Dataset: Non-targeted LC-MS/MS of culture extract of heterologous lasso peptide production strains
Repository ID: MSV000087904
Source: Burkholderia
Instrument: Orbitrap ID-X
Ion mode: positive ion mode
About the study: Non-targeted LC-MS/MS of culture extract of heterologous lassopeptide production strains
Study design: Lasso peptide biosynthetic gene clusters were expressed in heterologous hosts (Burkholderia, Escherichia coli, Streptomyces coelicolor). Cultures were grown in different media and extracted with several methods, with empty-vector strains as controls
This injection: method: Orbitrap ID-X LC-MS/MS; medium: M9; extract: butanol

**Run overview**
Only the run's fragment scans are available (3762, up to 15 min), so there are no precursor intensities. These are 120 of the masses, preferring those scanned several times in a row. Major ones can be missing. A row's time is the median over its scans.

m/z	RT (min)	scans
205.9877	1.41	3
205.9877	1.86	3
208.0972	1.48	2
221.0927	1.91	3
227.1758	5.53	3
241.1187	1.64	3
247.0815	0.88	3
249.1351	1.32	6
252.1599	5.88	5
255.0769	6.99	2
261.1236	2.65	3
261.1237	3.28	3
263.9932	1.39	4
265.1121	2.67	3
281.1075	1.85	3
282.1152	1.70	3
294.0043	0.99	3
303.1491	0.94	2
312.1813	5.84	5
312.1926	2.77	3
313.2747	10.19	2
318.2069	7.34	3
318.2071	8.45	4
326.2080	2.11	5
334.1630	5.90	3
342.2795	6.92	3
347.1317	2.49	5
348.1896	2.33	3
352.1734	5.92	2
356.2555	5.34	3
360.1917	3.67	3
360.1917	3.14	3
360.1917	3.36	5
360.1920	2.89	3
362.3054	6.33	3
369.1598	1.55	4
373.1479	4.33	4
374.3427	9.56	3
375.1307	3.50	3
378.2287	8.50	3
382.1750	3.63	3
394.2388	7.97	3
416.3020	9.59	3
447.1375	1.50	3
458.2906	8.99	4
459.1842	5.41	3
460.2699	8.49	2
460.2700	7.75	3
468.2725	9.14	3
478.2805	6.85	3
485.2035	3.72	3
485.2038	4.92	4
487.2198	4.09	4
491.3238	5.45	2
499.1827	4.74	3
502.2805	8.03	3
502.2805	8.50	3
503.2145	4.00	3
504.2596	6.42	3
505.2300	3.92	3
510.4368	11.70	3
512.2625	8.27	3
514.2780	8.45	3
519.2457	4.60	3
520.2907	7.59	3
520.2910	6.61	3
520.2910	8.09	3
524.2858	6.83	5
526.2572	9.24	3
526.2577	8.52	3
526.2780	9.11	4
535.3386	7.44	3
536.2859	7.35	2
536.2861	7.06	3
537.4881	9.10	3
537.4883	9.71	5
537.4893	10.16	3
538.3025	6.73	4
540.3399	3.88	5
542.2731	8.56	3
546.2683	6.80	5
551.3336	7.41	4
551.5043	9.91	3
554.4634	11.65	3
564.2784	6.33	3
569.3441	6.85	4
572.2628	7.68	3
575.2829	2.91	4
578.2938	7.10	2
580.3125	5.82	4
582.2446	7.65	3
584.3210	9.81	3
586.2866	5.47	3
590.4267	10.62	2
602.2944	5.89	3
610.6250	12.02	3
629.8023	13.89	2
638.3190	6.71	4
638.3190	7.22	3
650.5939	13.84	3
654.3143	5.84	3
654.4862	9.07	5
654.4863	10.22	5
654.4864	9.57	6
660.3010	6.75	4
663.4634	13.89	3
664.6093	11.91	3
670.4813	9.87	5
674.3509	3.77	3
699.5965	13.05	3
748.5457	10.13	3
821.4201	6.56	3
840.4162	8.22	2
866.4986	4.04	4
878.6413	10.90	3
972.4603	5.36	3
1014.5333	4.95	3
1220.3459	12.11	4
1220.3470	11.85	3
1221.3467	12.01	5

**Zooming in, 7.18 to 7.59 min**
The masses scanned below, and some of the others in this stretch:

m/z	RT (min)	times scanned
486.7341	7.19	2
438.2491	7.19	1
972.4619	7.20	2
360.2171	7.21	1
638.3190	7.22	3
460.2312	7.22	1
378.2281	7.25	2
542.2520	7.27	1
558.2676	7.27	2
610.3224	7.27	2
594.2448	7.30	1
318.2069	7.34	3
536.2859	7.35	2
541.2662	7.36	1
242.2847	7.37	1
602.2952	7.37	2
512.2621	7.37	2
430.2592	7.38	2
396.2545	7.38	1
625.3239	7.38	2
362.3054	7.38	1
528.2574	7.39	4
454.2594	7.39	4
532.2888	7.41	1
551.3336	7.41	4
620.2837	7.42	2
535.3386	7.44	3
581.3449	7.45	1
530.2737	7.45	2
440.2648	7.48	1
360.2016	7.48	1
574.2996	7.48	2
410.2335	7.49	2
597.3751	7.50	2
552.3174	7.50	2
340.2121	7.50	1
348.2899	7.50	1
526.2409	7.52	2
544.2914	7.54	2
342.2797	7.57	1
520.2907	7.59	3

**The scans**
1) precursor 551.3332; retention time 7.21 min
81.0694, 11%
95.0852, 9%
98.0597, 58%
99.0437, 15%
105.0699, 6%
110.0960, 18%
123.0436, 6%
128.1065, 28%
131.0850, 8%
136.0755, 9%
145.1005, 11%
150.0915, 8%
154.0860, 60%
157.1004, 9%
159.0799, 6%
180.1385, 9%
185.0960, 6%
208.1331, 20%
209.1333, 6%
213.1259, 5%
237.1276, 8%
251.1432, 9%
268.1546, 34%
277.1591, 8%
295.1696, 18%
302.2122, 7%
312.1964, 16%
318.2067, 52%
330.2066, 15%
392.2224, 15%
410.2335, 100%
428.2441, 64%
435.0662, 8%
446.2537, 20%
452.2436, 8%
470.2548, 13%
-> C29H47N2O8+; most likely C29H43NO8 as [M+NH4]+. No structure assigned. (p = 0.97).
Peak formulas, by exact mass: 81.0694 C6H9+; 95.0852 C7H11+; 98.0597 C5H8NO+; 99.0437 C5H7O2+; 105.0699 C8H9+; 110.0960 C7H12N+; 123.0436 C7H7O2+; 128.1065 C7H14NO+; 131.0850 C10H11+; 136.0755 C8H10NO+; 145.1005 C11H13+; 150.0915 C9H12NO+; 154.0860 C8H12NO2+; 157.1004 C12H13+; 159.0799 C11H11O+; 180.1385 C11H18NO+; 185.0960 C13H13O+; 208.1331 C12H18NO2+; 209.1333 C16H17+; 237.1276 C17H17O+; 251.1432 C18H19O+; 268.1546 C14H22NO4+; 277.1591 C20H21O+; 295.1696 C20H23O2+; 302.2122 C19H28NO2+; 312.1964 C20H26NO2+; 318.2067 C19H28NO3+; 330.2066 C20H28NO3+; 446.2537 C25H36NO6+ (loss of C4H11NO2); 452.2436 C27H34NO5+; 470.2548 C27H36NO6+
Possible structures for C29H43NO8 [M+NH4]+ (probability): 0.10 CC(=O)OC(C)C=CC(=O)NC1CC(C)C(CC=C(C)C=CC2OC(CC(=O)O)CC3(CC3)C2O)OC1C; 0.03 CC(=O)CC1CC2(CO2)C(O)C(C=CC(C)=CCC2OC(C)C(NC(=O)C=CC(C)OC(C)=O)CC2C)O1; 0.03 CC(=O)OC(C)C=CC(=O)NC1CC(C)C(CC=C(C)C=CC2CC3(CC(CC(=O)O)O2)OC3C)OC1C; 0.84 something else

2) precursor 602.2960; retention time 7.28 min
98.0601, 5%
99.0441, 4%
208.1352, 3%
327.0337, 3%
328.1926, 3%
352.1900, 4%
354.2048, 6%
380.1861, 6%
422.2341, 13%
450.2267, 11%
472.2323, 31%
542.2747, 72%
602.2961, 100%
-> C30H45NNaO10+; most likely C30H45NO10 as [M+Na]+. No structure assigned. (p = 0.96).
Peak formulas, by exact mass: 98.0601 C5H8NO+; 99.0441 C5H7O2+; 327.0337 C13H11O10+; 352.1900 C22H26NO3+; 354.2048 C20H29NNaO3+; 542.2747 C30H40NO8+; 602.2961 precursor

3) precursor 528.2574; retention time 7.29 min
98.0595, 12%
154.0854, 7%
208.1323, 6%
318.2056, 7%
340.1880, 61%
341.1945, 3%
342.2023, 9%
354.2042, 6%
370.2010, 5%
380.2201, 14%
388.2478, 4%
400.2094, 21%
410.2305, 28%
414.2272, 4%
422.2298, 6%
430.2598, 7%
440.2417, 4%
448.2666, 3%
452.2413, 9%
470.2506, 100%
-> C27H39NNaO8+; most likely C27H39NO8 as [M+Na]+. No structure assigned. (p = 0.98).
Peak formulas, by exact mass: 98.0595 C5H8NO+; 154.0854 C8H12NO2+; 208.1323 C12H18NO2+; 318.2056 C19H28NO3+; 340.1880 C19H27NNaO3+ (loss of C8H12O5); 354.2042 C20H29NNaO3+ (loss of C7H10O5); 370.2010 C22H28NO4+ (loss of C5H11NaO4); 380.2201 C22H31NNaO3+ (loss of C5H8O5); 388.2478 C23H34NO4+ (loss of C4H5NaO4); 400.2094 C21H31NNaO5+ (loss of C6H8O3); 410.2305 C23H33NNaO4+ (loss of C4H6O4); 422.2298 C24H33NNaO4+ (loss of C3H6O4); 430.2598 C25H36NO5+ (loss of C2H3NaO3); 452.2413 C25H35NNaO5+ (loss of C2H4O3); 470.2506 C25H37NNaO6+ (loss of C2H2O2)

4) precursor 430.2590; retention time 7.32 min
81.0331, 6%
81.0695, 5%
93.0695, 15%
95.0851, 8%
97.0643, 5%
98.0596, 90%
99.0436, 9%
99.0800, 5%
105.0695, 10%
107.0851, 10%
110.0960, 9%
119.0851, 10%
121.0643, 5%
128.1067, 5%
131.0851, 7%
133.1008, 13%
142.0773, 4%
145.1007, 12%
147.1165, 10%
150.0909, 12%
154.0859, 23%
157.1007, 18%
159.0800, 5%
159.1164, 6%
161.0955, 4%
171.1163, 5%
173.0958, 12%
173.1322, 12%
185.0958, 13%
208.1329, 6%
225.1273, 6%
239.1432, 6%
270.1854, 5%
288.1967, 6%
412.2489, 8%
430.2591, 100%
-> Ion formula C25H36NO5+; adduct and structure open. (p = 1.00).
Peak formulas, by exact mass: 81.0331 C5H5O+; 81.0695 C6H9+; 93.0695 C7H9+; 95.0851 C7H11+; 97.0643 C6H9O+; 98.0596 C5H8NO+; 99.0436 C5H7O2+; 99.0800 C6H11O+; 105.0695 C8H9+; 107.0851 C8H11+; 110.0960 C7H12N+; 119.0851 C9H11+; 121.0643 C8H9O+; 128.1067 C7H14NO+; 131.0851 C10H11+; 133.1008 C10H13+; 145.1007 C11H13+; 147.1165 C11H15+; 150.0909 C9H12NO+; 154.0859 C8H12NO2+; 157.1007 C12H13+; 159.0800 C11H11O+; 159.1164 C12H15+; 161.0955 C11H13O+; 171.1163 C13H15+; 173.0958 C12H13O+; 173.1322 C13H17+; 185.0958 C13H13O+; 208.1329 C12H18NO2+; 225.1273 C16H17O+; 239.1432 C17H19O+ (loss of C8H17NO4); 270.1854 C18H24NO+ (loss of C7H12O4); 288.1967 C18H26NO2+ (loss of C7H10O3); 412.2489 C25H34NO4+ (loss of H2O); 430.2591 precursor

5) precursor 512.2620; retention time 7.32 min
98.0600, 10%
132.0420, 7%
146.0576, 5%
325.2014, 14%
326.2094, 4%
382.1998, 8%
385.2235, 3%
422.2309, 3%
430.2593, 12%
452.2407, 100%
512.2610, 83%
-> C27H39NNaO7+; most likely C27H39NO7 as [M+Na]+. No structure assigned. (p = 0.99).
Peak formulas, by exact mass: 98.0600 C5H8NO+; 132.0420 C6H7NNaO+; 146.0576 C7H9NNaO+; 325.2014 C18H29O5+ (loss of C9H10NNaO2); 326.2094 C19H29NNaO2+ (loss of C8H10O5); 382.1998 C21H29NNaO4+ (loss of C6H10O3); 430.2593 C25H36NO5+ (loss of C2H3NaO2); 452.2407 C25H35NNaO5+ (loss of C2H4O2); 512.2610 precursor
Possible structures for C27H39NO7 [M+Na]+ (probability): 0.07 CC(=O)OC(C)C=CC(=O)NC1CC(C)C(CC=C(C)C=CC2OC(C)=CC3(CO3)C2O)OC1C (in silico); 0.05 CC(=O)OC(C)C=CC(=O)NC1CCC(CC=C(C)C=CC2OC3(CC3)CC3(CO3)C2O)OC1C; 0.88 something else

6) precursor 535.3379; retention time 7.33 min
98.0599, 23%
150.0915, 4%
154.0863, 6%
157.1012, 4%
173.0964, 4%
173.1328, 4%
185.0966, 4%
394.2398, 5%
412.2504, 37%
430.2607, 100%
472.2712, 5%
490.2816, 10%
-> Ion formula C29H47N2O7+; adduct and structure open. (p = 0.98). Likely class: Fatty Acyls.
Peak formulas, by exact mass: 98.0599 C5H8NO+; 154.0863 C8H12NO2+; 430.2607 C28H34N2O2+•; 472.2712 C27H38NO6+; 490.2816 C27H40NO7+ (loss of C2H7N)

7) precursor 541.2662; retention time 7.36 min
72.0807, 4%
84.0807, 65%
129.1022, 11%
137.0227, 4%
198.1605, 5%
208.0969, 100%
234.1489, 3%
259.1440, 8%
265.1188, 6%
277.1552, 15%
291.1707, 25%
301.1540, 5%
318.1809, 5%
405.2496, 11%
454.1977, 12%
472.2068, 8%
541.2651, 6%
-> Ion formula probably C28H37N4O7+. This ion alone may not settle the call. (p = 0.84).
Peak formulas, by exact mass: 72.0807 C4H10N+; 84.0807 C5H10N+; 129.1022 C6H13N2O+; 198.1605 C10H20N3O+; 208.0969 C11H14NO3+; 259.1440 C15H19N2O2+; 265.1188 C13H17N2O4+; 277.1552 C15H21N2O3+; 291.1707 C16H23N2O3+; 301.1540 C17H21N2O3+; 318.1809 C17H24N3O3+; 405.2496 C21H33N4O4+ (loss of C7H4O3); 454.1977 C24H28N3O6+ (loss of C4H9NO); 472.2068 C24H30N3O7+ (loss of C4H7N); 541.2651 precursor

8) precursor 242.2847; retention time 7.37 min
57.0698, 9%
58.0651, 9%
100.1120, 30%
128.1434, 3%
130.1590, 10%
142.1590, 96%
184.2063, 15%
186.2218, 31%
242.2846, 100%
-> Putatively Tetrabutylammonium (C16H36N, [M]+): CCCC[N+](CCCC)(CCCC)CCCC.
Peak formulas, by exact mass: 100.1120 C6H14N+ (loss of C10H22); 128.1434 C8H18N+ (loss of C8H18); 130.1590 C8H20N+ (loss of C8H16); 142.1590 C9H20N+ (loss of C7H16); 184.2063 C12H26N+ (loss of C4H10); 186.2218 C12H28N+ (loss of C4H8); 242.2846 precursor

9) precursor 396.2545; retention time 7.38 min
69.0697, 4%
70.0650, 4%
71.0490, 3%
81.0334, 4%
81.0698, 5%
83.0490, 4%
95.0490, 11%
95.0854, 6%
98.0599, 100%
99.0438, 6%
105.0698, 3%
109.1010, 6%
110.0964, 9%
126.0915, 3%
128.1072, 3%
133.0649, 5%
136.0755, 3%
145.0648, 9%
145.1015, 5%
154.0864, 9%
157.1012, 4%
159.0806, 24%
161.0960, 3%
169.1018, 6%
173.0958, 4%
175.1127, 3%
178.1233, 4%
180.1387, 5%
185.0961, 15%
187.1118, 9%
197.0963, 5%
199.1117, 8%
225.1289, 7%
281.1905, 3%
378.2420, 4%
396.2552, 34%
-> Ion formula probably C25H34NO3+. Possibly formed in the source. (p = 0.82).
Peak formulas, by exact mass: 69.0697 C5H9+; 70.0650 C4H8N+; 81.0698 C6H9+; 95.0490 C6H7O+; 95.0854 C7H11+; 98.0599 C5H8NO+; 99.0438 C5H7O2+; 109.1010 C8H13+; 110.0964 C7H12N+; 133.0649 C9H9O+; 145.0648 C10H9O+; 145.1015 C11H13+; 154.0864 C8H12NO2+; 159.0806 C11H11O+; 169.1018 C13H13+; 178.1233 C11H16NO+; 180.1387 C11H18NO+; 185.0961 C13H13O+; 187.1118 C13H15O+; 197.0963 C14H13O+ (loss of C11H21NO2); 199.1117 C14H15O+ (loss of C11H19NO2); 396.2552 precursor

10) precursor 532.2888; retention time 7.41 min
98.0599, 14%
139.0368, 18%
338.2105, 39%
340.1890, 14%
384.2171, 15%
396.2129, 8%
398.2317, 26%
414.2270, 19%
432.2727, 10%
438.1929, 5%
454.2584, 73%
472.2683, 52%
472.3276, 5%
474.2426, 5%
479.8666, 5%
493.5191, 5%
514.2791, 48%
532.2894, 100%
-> C27H43NNaO8+; most likely C27H43NO8 as [M+Na]+. No structure assigned. (p = 0.98).
Peak formulas, by exact mass: 98.0599 C5H8NO+; 139.0368 C5H8NaO3+; 340.1890 C19H27NNaO3+ (loss of C8H16O5); 414.2270 C24H32NO5+; 432.2727 C23H39NNaO5+ (loss of C4H4O3); 454.2584 C27H36NO5+; 514.2791 C27H41NNaO7+ (loss of H2O); 532.2894 precursor

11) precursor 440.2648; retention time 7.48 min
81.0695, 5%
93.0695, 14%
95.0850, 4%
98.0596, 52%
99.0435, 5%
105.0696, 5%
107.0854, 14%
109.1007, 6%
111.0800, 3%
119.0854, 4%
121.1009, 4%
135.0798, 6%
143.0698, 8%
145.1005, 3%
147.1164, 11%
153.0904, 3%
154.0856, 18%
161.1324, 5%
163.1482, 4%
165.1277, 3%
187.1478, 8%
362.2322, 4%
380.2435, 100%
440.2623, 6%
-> Ion formula C23H38NO7+; adduct and structure open. (p = 1.00).
Peak formulas, by exact mass: 81.0695 C6H9+; 93.0695 C7H9+; 98.0596 C5H8NO+; 99.0435 C5H7O2+; 105.0696 C8H9+; 107.0854 C8H11+; 109.1007 C8H13+; 121.1009 C9H13+; 135.0798 C9H11O+; 143.0698 C7H11O3+; 147.1164 C11H15+; 154.0856 C8H12NO2+; 161.1324 C12H17+; 163.1482 C12H19+; 187.1478 C14H19+; 380.2435 C21H34NO5+ (loss of C2H4O2); 440.2623 precursor

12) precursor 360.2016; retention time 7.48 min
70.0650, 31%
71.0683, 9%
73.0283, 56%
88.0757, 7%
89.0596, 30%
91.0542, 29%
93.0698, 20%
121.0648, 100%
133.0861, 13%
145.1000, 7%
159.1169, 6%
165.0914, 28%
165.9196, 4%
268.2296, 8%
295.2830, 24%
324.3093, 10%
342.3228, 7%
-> Low-mass fragments fit 165.0914 C10H13O2+, 159.1169 C12H15+, 133.0861 C6H13O3+, 121.0648 C8H9O+, 93.0698 C7H9+, 91.0542 C7H7+, 89.0596 C4H9O2+, 88.0757 C4H10NO+, 73.0283 C3H5O2+, 70.0650 C4H8N+. Commonly read as 91.0542 (benzyl or tropylium), 89.0596 (polyethylene glycol unit), 70.0650 (proline immonium), though other structures fit. Candidate ion formulas, none certain: C17H30NO7+, score 0.44.

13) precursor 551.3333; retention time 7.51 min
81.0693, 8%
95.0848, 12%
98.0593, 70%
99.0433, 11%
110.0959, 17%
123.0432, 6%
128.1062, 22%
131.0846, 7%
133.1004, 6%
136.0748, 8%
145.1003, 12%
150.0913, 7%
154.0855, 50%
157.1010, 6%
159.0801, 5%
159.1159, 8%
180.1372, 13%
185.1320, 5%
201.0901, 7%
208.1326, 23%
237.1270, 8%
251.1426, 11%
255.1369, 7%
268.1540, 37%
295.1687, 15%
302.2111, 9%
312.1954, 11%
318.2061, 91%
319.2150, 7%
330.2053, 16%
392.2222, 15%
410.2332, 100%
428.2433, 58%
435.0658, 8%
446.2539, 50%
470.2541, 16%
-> C29H47N2O8+; most likely C29H43NO8 as [M+NH4]+. No structure assigned. (p = 0.97).
Peak formulas, by exact mass: 81.0693 C6H9+; 95.0848 C7H11+; 98.0593 C5H8NO+; 99.0433 C5H7O2+; 110.0959 C7H12N+; 123.0432 C7H7O2+; 128.1062 C7H14NO+; 131.0846 C10H11+; 133.1004 C10H13+; 136.0748 C8H10NO+; 145.1003 C11H13+; 150.0913 C9H12NO+; 154.0855 C8H12NO2+; 157.1010 C12H13+; 159.0801 C11H11O+; 159.1159 C12H15+; 185.1320 C14H17+; 201.0901 C13H13O2+; 208.1326 C12H18NO2+; 237.1270 C17H17O+; 251.1426 C18H19O+; 268.1540 C14H22NO4+; 295.1687 C20H23O2+; 302.2111 C19H28NO2+; 312.1954 C20H26NO2+; 318.2061 C19H28NO3+; 330.2053 C20H28NO3+; 446.2539 C25H36NO6+ (loss of C4H11NO2); 470.2541 C27H36NO6+
Possible structures for C29H43NO8 [M+NH4]+ (probability): 0.10 CC(=O)OC(C)C=CC(=O)NC1CC(C)C(CC=C(C)C=CC2OC(CC(=O)O)CC3(CC3)C2O)OC1C; 0.03 CC(=O)CC1CC2(CO2)C(O)C(C=CC(C)=CCC2OC(C)C(NC(=O)C=CC(C)OC(C)=O)CC2C)O1; 0.03 CC(=O)OC(C)C=CC(=O)NC1CC(C)C(CC=C(C)C=CC2CC3(CC(CC(=O)O)O2)OC3C)OC1C; 0.84 something else

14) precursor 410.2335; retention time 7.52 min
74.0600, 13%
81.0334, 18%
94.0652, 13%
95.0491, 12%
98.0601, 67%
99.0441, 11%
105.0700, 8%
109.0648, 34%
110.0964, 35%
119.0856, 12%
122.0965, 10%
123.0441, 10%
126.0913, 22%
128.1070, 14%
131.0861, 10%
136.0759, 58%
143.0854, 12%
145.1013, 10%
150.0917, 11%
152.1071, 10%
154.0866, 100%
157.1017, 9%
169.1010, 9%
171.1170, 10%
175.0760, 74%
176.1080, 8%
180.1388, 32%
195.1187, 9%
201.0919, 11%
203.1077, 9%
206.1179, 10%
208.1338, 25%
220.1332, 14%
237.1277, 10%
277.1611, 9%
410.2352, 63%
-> Candidate ion formulas, none certain: C25H32NO4+, score 0.89. If C25H32NO4+: fragments: 237.1277 C17H17O+, 220.1332 C13H18NO2+, 208.1338 C12H18NO2+, 206.1179 C12H16NO2+, 203.1077 C13H15O2+, 201.0919 C13H13O2+, 180.1388 C11H18NO+, 175.0760 C11H11O2+, 171.1170 C13H15+, 169.1010 C13H13+, 157.1017 C12H13+, 154.0866 C8H12NO2+, 152.1071 C9H14NO+, 150.0917 C9H12NO+, 145.1013 C11H13+, 143.0854 C11H11+, 136.0759 C8H10NO+, 131.0861 C10H11+, 128.1070 C7H14NO+, 126.0913 C7H12NO+, 123.0441 C7H7O2+, 122.0965 C8H12N+, 119.0856 C9H11+, 110.0964 C7H12N+, 109.0648 C7H9O+, 105.0700 C8H9+, 99.0441 C5H7O2+, 98.0601 C5H8NO+, 95.0491 C6H7O+, 94.0652 C6H8N+, 81.0334 C5H5O+, 74.0600 C3H8NO+.

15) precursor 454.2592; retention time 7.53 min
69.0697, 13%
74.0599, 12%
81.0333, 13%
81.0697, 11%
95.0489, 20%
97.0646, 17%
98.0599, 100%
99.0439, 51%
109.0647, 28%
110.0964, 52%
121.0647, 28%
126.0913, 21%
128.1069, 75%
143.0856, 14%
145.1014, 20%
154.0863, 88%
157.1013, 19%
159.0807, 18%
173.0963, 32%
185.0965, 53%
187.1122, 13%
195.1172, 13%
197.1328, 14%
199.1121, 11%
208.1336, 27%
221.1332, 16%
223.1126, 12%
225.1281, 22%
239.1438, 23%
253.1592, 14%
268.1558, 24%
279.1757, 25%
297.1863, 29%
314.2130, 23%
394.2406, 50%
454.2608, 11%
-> [M+H-2H2O]+ of C27H39NO7; a weak lead is C=C1CC2(CO2)C(O)C(C=CC(C)=CCC2OC(C)C(NC(=O)C=CC(C)OC(C)=O)CC2C)O1 or something close to it. (p = 0.51).
Peak formulas, by exact mass: 69.0697 C5H9+; 74.0599 C3H8NO+; 81.0333 C5H5O+; 81.0697 C6H9+; 95.0489 C6H7O+; 97.0646 C6H9O+; 98.0599 C5H8NO+; 99.0439 C5H7O2+; 109.0647 C7H9O+; 110.0964 C7H12N+; 121.0647 C8H9O+; 126.0913 C7H12NO+; 128.1069 C7H14NO+; 143.0856 C11H11+; 145.1014 C11H13+; 154.0863 C8H12NO2+; 157.1013 C12H13+; 159.0807 C11H11O+; 173.0963 C12H13O+; 185.0965 C13H13O+; 187.1122 C13H15O+; 195.1172 C15H15+; 197.1328 C15H17+; 199.1121 C14H15O+; 208.1336 C12H18NO2+; 221.1332 C17H17+; 223.1126 C16H15O+; 225.1281 C16H17O+; 239.1438 C17H19O+; 253.1592 C18H21O+; 454.2608 precursor
Possible structures for C27H39NO7 [M+H-2H2O]+ (probability): 0.32 C=C1CC2(CO2)C(O)C(C=CC(C)=CCC2OC(C)C(NC(=O)C=CC(C)OC(C)=O)CC2C)O1; 0.68 something else

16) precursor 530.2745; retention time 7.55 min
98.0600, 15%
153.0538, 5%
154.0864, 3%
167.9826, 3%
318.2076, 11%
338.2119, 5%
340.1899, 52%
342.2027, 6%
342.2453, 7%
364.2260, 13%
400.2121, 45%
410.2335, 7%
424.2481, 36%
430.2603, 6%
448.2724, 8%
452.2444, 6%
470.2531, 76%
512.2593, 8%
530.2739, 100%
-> [M+Na]+ of C27H41NO8; a weak lead is CC(=O)OC(C)C=CC(=O)NC1CC(C)C(CC=C(C)C=CC2OC(C)(O)CC3(CO3)C2O)OC1C or something close to it. (p = 0.58). Likely class: Fatty Acyls.
Peak formulas, by exact mass: 98.0600 C5H8NO+; 153.0538 C8H9O3+; 154.0864 C8H12NO2+; 318.2076 C19H28NO3+; 338.2119 C22H28NO2+; 340.1899 C21H26NO3+; 342.2027 C19H29NNaO3+ (loss of C8H12O5); 400.2121 C23H30NO5+; 410.2335 C25H32NO4+; 424.2481 C26H34NO4+; 430.2603 C25H36NO5+ (loss of C2H5NaO3); 452.2444 C27H34NO5+; 530.2739 precursor
Possible structures for C27H41NO8 [M+Na]+ (probability): 0.26 CC(=O)OC(C)C=CC(=O)NC1CC(C)C(CC=C(C)C=CC2OC(C)(O)CC3(CO3)C2O)OC1C; 0.03 CC(=O)OCC=CC(=O)NC1CC(C)C(CC=C(C)C=CC2OC(CC=O)CC(CO)C2O)OC1C; 0.71 something else

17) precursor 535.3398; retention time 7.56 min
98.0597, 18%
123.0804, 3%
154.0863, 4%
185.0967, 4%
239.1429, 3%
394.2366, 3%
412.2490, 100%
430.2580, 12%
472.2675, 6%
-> C29H47N2O7+; most likely C29H43NO7 as [M+NH4]+. No structure assigned.

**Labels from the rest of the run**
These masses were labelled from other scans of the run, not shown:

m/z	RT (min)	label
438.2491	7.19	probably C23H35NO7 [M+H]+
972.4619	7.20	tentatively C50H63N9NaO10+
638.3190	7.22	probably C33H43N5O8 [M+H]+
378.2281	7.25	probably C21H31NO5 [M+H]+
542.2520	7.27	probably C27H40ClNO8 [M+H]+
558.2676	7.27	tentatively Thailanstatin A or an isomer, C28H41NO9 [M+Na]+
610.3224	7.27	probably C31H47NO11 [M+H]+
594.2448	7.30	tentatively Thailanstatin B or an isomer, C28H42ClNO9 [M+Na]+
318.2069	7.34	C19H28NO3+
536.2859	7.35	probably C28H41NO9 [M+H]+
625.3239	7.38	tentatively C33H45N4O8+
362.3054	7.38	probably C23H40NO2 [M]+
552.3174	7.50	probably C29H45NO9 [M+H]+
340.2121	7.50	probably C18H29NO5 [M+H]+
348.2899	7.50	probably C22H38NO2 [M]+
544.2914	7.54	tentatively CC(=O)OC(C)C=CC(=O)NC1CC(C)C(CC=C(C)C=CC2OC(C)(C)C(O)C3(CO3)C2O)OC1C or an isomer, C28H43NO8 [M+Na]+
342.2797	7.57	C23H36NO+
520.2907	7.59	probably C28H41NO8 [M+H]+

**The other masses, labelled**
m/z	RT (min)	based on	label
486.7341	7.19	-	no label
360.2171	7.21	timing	probably [M+H-H2O]+ of the molecule that gives 378.2281 (C21H31NO5)
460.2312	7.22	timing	probably [M+Na]+ of the molecule that gives 438.2491 (C23H35NO7)
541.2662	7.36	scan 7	tentatively C28H37N4O7+
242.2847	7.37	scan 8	putatively Tetrabutylammonium, C16H36N [M]+, usually a lab contaminant
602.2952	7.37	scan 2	probably C30H45NO10 [M+Na]+
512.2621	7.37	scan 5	probably C27H39NO7 [M+Na]+
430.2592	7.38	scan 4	C25H36NO5+
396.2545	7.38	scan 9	tentatively C25H34NO3+
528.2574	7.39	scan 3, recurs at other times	probably C27H39NO8 [M+Na]+ (perhaps background, or a peak's tail)
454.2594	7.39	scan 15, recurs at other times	tentatively C=C1CC2(CO2)C(O)C(C=CC(C)=CCC2OC(C)C(NC(=O)C=CC(C)OC(C)=O)CC2C)O1 or an isomer, C27H39NO7 [M+H-2H2O]+ (perhaps background, or a peak's tail)
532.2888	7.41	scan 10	probably C27H43NO8 [M+Na]+
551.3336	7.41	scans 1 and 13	probably C29H43NO8 [M+NH4]+
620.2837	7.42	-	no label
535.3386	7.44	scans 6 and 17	probably C29H43NO7 [M+NH4]+
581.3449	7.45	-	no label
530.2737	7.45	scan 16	tentatively CC(=O)OC(C)C=CC(=O)NC1CC(C)C(CC=C(C)C=CC2OC(C)(O)CC3(CO3)C2O)OC1C or an isomer, C27H41NO8 [M+Na]+
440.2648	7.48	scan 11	C23H38NO7+
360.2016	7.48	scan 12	no label
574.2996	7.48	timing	probably [M+Na]+ of the molecule that gives 552.3174 (C29H45NO9)
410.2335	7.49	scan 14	no label
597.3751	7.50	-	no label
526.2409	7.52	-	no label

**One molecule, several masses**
- At 7.19 min, 2 masses probably come from one molecule, C23H35NO7: 438.2491 [M+H]+ and 460.2312 [M+Na]+.
- At 7.25 min, 2 masses probably come from one molecule, C21H31NO5: 378.2281 [M+H]+ and 360.2171 [M+H-H2O]+.
- At 7.50 min, 2 masses probably come from one molecule, C29H45NO9: 552.3174 [M+H]+ and 574.2996 [M+Na]+.